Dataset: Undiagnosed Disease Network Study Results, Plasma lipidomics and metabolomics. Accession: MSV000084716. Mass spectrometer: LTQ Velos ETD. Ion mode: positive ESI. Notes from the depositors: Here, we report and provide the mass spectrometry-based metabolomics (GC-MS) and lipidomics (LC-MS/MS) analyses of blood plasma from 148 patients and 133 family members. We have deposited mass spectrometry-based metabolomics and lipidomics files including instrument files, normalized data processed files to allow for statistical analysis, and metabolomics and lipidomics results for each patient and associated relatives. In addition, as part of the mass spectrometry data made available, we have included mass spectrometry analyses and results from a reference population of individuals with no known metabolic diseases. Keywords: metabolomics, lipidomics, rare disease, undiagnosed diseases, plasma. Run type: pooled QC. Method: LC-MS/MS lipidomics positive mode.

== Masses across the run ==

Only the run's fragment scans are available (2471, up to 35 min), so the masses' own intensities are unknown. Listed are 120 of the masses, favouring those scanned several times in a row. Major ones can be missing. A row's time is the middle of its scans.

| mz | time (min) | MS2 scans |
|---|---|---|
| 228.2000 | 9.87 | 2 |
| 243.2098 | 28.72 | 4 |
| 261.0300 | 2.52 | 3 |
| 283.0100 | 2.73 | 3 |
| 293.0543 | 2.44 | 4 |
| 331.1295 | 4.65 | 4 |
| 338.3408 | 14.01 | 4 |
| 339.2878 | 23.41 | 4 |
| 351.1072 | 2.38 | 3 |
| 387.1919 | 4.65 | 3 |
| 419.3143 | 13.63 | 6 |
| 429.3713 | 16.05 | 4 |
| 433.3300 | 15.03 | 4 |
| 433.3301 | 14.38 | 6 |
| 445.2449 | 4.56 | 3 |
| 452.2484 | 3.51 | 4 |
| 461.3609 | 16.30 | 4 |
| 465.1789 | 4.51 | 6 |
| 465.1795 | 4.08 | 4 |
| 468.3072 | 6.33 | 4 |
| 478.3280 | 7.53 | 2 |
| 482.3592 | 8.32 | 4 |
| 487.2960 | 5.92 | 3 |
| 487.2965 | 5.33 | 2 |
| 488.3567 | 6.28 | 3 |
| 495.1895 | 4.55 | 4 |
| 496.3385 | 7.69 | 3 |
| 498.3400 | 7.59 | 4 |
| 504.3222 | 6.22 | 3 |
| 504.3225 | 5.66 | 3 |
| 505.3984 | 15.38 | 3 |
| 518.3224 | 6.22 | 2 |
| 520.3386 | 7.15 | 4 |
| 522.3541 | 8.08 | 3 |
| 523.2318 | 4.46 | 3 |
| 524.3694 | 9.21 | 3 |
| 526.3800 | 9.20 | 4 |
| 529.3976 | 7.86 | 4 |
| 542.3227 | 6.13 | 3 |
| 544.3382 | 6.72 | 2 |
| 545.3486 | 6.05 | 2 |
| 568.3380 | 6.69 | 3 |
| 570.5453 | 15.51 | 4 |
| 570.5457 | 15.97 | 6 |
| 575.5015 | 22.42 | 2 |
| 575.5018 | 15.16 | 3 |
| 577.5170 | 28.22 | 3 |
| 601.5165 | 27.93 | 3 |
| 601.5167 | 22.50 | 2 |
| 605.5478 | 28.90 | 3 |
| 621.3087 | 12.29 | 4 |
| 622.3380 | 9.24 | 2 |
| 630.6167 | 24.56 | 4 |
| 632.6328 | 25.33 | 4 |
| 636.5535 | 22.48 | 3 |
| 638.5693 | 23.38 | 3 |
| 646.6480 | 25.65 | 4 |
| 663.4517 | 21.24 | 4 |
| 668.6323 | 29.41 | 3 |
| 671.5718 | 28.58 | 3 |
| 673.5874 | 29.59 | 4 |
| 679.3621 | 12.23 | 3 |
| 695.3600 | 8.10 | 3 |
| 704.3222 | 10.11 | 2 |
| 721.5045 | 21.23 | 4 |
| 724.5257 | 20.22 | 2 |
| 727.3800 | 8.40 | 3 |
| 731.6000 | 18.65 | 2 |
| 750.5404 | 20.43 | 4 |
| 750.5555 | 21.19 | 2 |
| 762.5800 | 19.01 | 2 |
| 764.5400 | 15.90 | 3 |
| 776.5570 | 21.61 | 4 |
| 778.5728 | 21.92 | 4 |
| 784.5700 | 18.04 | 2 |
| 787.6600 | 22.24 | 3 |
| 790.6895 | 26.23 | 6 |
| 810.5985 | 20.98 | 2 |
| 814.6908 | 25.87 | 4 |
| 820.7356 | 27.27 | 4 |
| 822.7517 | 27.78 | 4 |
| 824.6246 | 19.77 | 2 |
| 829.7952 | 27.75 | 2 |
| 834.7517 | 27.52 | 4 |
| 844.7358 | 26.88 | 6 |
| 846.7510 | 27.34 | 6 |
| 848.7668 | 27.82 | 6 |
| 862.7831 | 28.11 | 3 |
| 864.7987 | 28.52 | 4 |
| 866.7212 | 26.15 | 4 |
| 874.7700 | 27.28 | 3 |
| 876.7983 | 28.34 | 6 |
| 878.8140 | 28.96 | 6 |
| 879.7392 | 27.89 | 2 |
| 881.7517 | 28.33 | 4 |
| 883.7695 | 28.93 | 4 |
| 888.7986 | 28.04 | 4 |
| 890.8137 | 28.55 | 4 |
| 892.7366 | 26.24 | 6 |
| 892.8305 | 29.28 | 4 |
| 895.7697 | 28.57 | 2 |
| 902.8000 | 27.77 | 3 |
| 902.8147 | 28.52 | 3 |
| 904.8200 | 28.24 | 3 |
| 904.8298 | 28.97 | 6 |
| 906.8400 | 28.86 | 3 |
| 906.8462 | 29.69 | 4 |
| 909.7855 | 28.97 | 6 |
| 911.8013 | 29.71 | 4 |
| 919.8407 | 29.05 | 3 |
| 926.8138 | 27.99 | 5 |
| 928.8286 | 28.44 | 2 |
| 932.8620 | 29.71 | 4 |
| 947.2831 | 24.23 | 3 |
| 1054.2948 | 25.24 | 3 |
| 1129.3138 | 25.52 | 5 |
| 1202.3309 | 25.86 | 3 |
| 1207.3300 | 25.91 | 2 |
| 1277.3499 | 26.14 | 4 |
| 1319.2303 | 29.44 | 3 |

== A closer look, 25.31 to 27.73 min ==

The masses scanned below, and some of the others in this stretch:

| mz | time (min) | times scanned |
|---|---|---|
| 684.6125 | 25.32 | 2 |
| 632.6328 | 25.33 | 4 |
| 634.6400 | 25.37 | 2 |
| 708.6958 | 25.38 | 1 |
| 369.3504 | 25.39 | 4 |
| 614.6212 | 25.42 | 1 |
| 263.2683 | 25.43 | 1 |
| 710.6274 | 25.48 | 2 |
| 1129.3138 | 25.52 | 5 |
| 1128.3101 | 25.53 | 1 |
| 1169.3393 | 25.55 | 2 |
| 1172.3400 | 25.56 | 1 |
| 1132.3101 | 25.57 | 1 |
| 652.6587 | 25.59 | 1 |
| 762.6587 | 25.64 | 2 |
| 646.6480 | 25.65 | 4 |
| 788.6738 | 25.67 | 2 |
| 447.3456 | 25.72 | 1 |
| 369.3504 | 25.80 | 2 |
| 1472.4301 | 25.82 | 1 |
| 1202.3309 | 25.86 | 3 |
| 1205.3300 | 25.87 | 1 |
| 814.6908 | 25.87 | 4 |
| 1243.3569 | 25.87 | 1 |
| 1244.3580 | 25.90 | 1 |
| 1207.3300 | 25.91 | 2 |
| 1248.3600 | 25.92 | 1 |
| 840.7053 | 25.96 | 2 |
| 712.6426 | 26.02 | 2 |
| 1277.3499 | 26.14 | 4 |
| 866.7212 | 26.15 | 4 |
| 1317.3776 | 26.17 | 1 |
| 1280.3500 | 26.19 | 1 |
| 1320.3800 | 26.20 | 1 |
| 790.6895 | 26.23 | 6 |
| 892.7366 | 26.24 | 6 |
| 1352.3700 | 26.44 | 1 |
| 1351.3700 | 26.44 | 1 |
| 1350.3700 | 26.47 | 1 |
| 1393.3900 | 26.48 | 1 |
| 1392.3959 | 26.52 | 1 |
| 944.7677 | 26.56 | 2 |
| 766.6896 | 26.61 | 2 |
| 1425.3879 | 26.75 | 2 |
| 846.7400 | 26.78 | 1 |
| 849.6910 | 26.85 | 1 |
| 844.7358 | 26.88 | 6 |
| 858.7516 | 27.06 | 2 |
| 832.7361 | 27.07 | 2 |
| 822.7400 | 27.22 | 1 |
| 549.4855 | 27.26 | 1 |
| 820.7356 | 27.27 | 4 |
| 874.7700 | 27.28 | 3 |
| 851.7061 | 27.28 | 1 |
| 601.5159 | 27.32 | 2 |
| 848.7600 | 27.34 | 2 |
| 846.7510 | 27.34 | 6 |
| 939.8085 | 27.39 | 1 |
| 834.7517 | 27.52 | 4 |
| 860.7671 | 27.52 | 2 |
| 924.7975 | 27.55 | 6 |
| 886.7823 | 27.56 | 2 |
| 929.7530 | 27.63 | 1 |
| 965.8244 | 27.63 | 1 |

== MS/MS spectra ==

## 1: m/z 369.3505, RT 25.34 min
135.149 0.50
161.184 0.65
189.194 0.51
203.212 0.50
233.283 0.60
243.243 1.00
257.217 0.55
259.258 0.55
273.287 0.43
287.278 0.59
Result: Ion formula C27H45+; adduct and structure open. This scan alone may not settle the call.

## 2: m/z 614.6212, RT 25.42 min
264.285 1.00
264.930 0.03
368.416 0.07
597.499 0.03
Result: Best ion formula, uncertain: C42H80NO+. Another ion of the same compound would help confirm this. Much of the strong signal is not assigned to this ion.

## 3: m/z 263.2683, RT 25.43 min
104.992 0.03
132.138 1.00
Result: Best ion formula, uncertain: C14H35N2O2+.
Fragment ions: 132.138: C7H18NO+

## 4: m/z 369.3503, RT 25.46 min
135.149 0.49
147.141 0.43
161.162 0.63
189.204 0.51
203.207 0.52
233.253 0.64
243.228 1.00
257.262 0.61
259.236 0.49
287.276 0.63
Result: Ion formula C27H45+; adduct and structure open. This scan alone may not settle the call. Much of the strong signal is not assigned to this ion.

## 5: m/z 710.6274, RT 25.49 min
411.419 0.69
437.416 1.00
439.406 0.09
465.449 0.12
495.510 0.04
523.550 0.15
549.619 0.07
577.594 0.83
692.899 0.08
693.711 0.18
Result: Best ion formula, uncertain: C43H84NO6+. This scan alone may not settle the call.

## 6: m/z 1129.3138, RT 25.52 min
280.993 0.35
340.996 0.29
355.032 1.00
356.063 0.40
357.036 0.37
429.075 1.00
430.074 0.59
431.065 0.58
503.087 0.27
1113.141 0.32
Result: Reads as siloxane background ion. This scan alone may not settle the call.

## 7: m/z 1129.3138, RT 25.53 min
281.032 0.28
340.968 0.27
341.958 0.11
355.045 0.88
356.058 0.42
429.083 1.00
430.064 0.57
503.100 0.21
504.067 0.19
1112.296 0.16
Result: Reads as siloxane background ion. This scan alone may not settle the call.

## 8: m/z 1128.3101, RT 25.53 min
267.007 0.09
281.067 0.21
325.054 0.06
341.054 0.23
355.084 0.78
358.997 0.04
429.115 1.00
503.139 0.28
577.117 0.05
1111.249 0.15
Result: Reads as siloxane background ion. This scan alone may not settle the call.

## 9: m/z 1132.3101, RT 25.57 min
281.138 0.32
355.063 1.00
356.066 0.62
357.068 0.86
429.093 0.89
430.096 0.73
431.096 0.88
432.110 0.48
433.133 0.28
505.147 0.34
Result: Reads as siloxane background ion. This scan alone may not settle the call.

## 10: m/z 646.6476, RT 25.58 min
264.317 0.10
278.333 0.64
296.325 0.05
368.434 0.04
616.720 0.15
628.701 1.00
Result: Best ion formula, uncertain: C43H84NO2+. This scan alone may not settle the call. Much of the strong signal is not assigned to this ion.

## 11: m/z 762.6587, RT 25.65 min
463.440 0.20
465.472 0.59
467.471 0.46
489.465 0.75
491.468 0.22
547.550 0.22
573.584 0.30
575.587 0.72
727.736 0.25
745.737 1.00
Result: Ion formula C47H88NO6+; adduct and structure open. This scan alone may not settle the call.

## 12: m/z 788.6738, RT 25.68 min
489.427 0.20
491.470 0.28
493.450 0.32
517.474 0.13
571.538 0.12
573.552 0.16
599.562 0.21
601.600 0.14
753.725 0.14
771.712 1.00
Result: Best ion formula, uncertain: C49H90NO6+. This scan alone may not settle the call.

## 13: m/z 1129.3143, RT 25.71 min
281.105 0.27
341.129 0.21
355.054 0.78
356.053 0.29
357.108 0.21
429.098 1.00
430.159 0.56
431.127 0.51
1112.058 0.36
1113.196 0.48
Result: Reads as siloxane background ion. This scan alone may not settle the call.

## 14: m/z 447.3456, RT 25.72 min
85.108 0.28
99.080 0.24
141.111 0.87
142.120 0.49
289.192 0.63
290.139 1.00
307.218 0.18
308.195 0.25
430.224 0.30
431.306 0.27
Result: Best ion formula, uncertain: C28H47O4+. Much of the strong signal is not assigned to this ion.

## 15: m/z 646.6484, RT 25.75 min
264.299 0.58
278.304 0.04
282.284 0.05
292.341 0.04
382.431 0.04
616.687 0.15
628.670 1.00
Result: Best ion formula, uncertain: C43H84NO2+. This scan alone may not settle the call. Much of the strong signal is not assigned to this ion.

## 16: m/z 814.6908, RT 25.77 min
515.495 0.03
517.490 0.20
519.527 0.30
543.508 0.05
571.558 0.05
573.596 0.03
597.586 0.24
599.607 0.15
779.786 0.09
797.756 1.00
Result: Ion formula C51H92NO6+; adduct and structure open. This scan alone may not settle the call. Much of the strong signal is not assigned to this ion.

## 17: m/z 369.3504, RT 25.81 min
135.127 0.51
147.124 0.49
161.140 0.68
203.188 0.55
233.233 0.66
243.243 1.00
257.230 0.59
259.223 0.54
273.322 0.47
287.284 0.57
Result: Best ion formula, uncertain: C27H45+. This scan alone may not settle the call. Much of the strong signal is not assigned to this ion.

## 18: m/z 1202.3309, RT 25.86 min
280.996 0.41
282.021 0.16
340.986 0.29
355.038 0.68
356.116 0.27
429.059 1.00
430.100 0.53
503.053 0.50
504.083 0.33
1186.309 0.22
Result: Reads as siloxane background ion. This scan alone may not settle the call.

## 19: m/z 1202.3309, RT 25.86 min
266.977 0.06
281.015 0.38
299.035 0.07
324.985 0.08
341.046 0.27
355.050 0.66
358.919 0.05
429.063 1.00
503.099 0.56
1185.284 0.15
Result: Reads as siloxane background ion. This scan alone may not settle the call.

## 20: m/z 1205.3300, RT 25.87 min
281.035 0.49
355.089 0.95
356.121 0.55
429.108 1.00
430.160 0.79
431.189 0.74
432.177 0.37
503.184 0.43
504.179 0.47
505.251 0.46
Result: Reads as siloxane background ion. This scan alone may not settle the call.

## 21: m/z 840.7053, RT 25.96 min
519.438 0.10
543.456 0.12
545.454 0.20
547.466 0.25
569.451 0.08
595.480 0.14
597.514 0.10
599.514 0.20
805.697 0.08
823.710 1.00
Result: Best ion formula, uncertain: C53H94NO6+. This scan alone may not settle the call.

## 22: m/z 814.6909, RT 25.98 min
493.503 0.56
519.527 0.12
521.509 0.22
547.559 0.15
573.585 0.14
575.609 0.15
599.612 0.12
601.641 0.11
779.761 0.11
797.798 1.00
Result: Ion formula C51H92NO6+; adduct and structure open. This scan alone may not settle the call.

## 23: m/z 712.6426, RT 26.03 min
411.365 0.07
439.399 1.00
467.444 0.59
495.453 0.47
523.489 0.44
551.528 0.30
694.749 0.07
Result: Ion formula C43H86NO6+; adduct and structure open.

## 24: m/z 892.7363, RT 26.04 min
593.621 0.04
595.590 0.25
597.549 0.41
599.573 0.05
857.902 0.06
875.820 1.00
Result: Best ion formula, uncertain: C57H98NO6+. Much of the strong signal is not assigned to this ion.

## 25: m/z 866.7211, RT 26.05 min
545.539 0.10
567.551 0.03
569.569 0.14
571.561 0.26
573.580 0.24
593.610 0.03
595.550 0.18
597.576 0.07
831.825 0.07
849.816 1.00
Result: Best ion formula, uncertain: C55H96NO6+. Much of the strong signal is not assigned to this ion.

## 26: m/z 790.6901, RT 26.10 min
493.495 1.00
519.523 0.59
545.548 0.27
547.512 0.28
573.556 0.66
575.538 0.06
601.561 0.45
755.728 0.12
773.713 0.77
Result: Ion formula C49H92NO6+; adduct and structure open. This scan alone may not settle the call.

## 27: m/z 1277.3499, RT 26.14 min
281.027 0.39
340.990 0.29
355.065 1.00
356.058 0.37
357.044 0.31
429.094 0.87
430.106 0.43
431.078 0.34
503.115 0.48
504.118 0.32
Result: Reads as siloxane background ion. This scan alone may not settle the call.

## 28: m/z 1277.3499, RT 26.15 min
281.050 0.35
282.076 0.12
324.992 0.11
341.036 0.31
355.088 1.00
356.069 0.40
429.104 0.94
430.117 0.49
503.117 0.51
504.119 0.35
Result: Reads as siloxane background ion. This scan alone may not settle the call.

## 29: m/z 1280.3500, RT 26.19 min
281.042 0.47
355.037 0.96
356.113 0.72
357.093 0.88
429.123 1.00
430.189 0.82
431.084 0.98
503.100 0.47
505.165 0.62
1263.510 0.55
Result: Reads as siloxane background ion. This scan alone may not settle the call.

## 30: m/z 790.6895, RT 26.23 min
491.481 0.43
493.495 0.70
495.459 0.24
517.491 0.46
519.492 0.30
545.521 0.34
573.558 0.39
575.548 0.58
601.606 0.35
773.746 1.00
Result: Ion formula C49H92NO6+; adduct and structure open. This scan alone may not settle the call.

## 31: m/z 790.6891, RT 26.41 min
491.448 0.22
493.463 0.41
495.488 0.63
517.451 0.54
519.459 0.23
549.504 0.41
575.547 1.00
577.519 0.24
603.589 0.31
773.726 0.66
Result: Ion formula C49H92NO6+; adduct and structure open. This scan alone may not settle the call.

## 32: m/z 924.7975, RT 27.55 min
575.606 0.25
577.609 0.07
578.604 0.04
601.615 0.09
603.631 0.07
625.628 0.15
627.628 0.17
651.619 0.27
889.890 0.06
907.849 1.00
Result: Best ion formula, uncertain: C59H106NO6+. Much of the strong signal is not assigned to this ion.

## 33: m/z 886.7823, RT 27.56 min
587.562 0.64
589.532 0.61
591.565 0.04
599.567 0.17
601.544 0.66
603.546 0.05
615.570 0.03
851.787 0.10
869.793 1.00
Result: Best ion formula, uncertain: C56H104NO6+. This scan alone may not settle the call.

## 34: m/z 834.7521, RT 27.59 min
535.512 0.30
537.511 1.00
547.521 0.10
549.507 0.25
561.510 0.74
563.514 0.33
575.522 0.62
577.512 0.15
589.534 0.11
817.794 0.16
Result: Ion formula C52H100NO6+; adduct and structure open. Likely class: Glycerolipids. This scan alone may not settle the call.
Fragment ions: 561.510: C36H67NO3+•; 575.522: C34H71O6+

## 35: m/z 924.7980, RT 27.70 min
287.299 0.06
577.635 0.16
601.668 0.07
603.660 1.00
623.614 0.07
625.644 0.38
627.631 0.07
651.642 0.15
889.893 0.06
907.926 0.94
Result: Best ion formula, uncertain: C59H106NO6+.

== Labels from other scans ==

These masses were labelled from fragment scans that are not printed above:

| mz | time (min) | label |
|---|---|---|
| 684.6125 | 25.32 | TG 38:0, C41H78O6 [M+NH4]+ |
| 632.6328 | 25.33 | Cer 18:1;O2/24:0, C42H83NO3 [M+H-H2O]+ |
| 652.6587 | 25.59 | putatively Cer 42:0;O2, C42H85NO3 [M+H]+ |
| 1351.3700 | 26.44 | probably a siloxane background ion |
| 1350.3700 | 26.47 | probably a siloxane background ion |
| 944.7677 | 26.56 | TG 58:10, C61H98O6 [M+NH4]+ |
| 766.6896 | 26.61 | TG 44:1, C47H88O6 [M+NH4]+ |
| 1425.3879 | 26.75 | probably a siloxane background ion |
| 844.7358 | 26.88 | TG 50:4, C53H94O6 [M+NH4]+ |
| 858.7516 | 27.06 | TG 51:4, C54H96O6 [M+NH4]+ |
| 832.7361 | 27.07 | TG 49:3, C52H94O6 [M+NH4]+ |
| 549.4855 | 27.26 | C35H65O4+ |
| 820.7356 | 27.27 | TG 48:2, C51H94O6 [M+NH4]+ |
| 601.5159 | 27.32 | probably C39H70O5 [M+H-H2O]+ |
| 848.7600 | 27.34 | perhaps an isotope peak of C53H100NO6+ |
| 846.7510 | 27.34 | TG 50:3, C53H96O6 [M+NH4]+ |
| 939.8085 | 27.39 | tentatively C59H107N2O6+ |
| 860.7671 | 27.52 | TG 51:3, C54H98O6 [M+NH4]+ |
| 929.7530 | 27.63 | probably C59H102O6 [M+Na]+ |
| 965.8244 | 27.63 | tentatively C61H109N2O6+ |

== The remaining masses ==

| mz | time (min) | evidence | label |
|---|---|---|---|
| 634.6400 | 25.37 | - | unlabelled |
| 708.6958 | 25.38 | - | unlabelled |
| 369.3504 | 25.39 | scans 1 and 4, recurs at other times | probably C27H45+ (perhaps background, or a peak's tail) |
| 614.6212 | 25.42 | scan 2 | tentatively C42H80NO+ (the spectrum may be mixed) |
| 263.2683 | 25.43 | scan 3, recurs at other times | tentatively C14H35N2O2+ (perhaps background, or a peak's tail) |
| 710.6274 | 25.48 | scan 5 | tentatively C43H84NO6+ |
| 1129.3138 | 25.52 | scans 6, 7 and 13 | probably a siloxane background ion |
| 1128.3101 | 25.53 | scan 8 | probably a siloxane background ion |
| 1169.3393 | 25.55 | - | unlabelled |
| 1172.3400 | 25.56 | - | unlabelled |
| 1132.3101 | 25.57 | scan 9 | probably a siloxane background ion |
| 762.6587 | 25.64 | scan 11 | probably C47H88NO6+ |
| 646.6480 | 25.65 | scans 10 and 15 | tentatively C43H84NO2+ (the spectrum may be mixed) |
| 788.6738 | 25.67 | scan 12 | tentatively C49H90NO6+ |
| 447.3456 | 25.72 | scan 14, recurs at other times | tentatively C28H47O4+ (the spectrum may be mixed) (perhaps background, or a peak's tail) |
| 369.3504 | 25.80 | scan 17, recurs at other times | tentatively C27H45+ (the spectrum may be mixed) (perhaps background, or a peak's tail) |
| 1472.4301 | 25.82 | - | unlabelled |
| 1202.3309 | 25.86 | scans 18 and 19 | probably a siloxane background ion |
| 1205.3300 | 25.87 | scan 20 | probably a siloxane background ion |
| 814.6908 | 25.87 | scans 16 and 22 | probably C51H92NO6+ (the spectrum may be mixed) |
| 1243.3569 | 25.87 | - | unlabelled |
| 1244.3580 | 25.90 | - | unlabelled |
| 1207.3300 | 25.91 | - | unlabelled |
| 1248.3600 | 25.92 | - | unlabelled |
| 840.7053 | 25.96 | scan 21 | tentatively C53H94NO6+ |
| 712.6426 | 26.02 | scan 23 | probably C43H86NO6+ |
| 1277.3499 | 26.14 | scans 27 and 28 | probably a siloxane background ion |
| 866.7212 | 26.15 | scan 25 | tentatively C55H96NO6+ (the spectrum may be mixed) |
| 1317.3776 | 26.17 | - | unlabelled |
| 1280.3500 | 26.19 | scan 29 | probably a siloxane background ion |
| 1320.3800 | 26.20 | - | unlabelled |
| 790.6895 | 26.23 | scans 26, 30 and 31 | probably C49H92NO6+ |
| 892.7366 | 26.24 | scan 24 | tentatively C57H98NO6+ (the spectrum may be mixed) |
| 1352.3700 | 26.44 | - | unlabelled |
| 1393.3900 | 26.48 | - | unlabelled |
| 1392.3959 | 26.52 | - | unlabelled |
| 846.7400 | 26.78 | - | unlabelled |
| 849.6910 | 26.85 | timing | probably [M+Na]+ of the molecule that gives 844.7358 (TG 50:4) |
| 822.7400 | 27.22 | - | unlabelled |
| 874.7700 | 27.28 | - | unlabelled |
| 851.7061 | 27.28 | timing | probably [M+Na]+ of the molecule that gives 846.7510 (TG 50:3) |
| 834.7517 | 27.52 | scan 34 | probably C52H100NO6+ |
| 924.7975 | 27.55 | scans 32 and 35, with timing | probably [M+NH4]+ of the molecule that gives 929.7530 (C59H102O6) |
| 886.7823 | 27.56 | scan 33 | tentatively C56H104NO6+ |

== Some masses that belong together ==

- At 26.88 min, 2 masses probably come from one molecule, TG 50:4 (C53H94O6): 844.7358 [M+NH4]+ and 849.6910 [M+Na]+.
- At 27.34 min, 2 masses probably come from one molecule, TG 50:3 (C53H96O6): 846.7510 [M+NH4]+ and 851.7061 [M+Na]+.
- At 27.63 min, 2 masses probably come from one molecule, C59H102O6: 929.7530 [M+Na]+ and 924.7975 [M+NH4]+.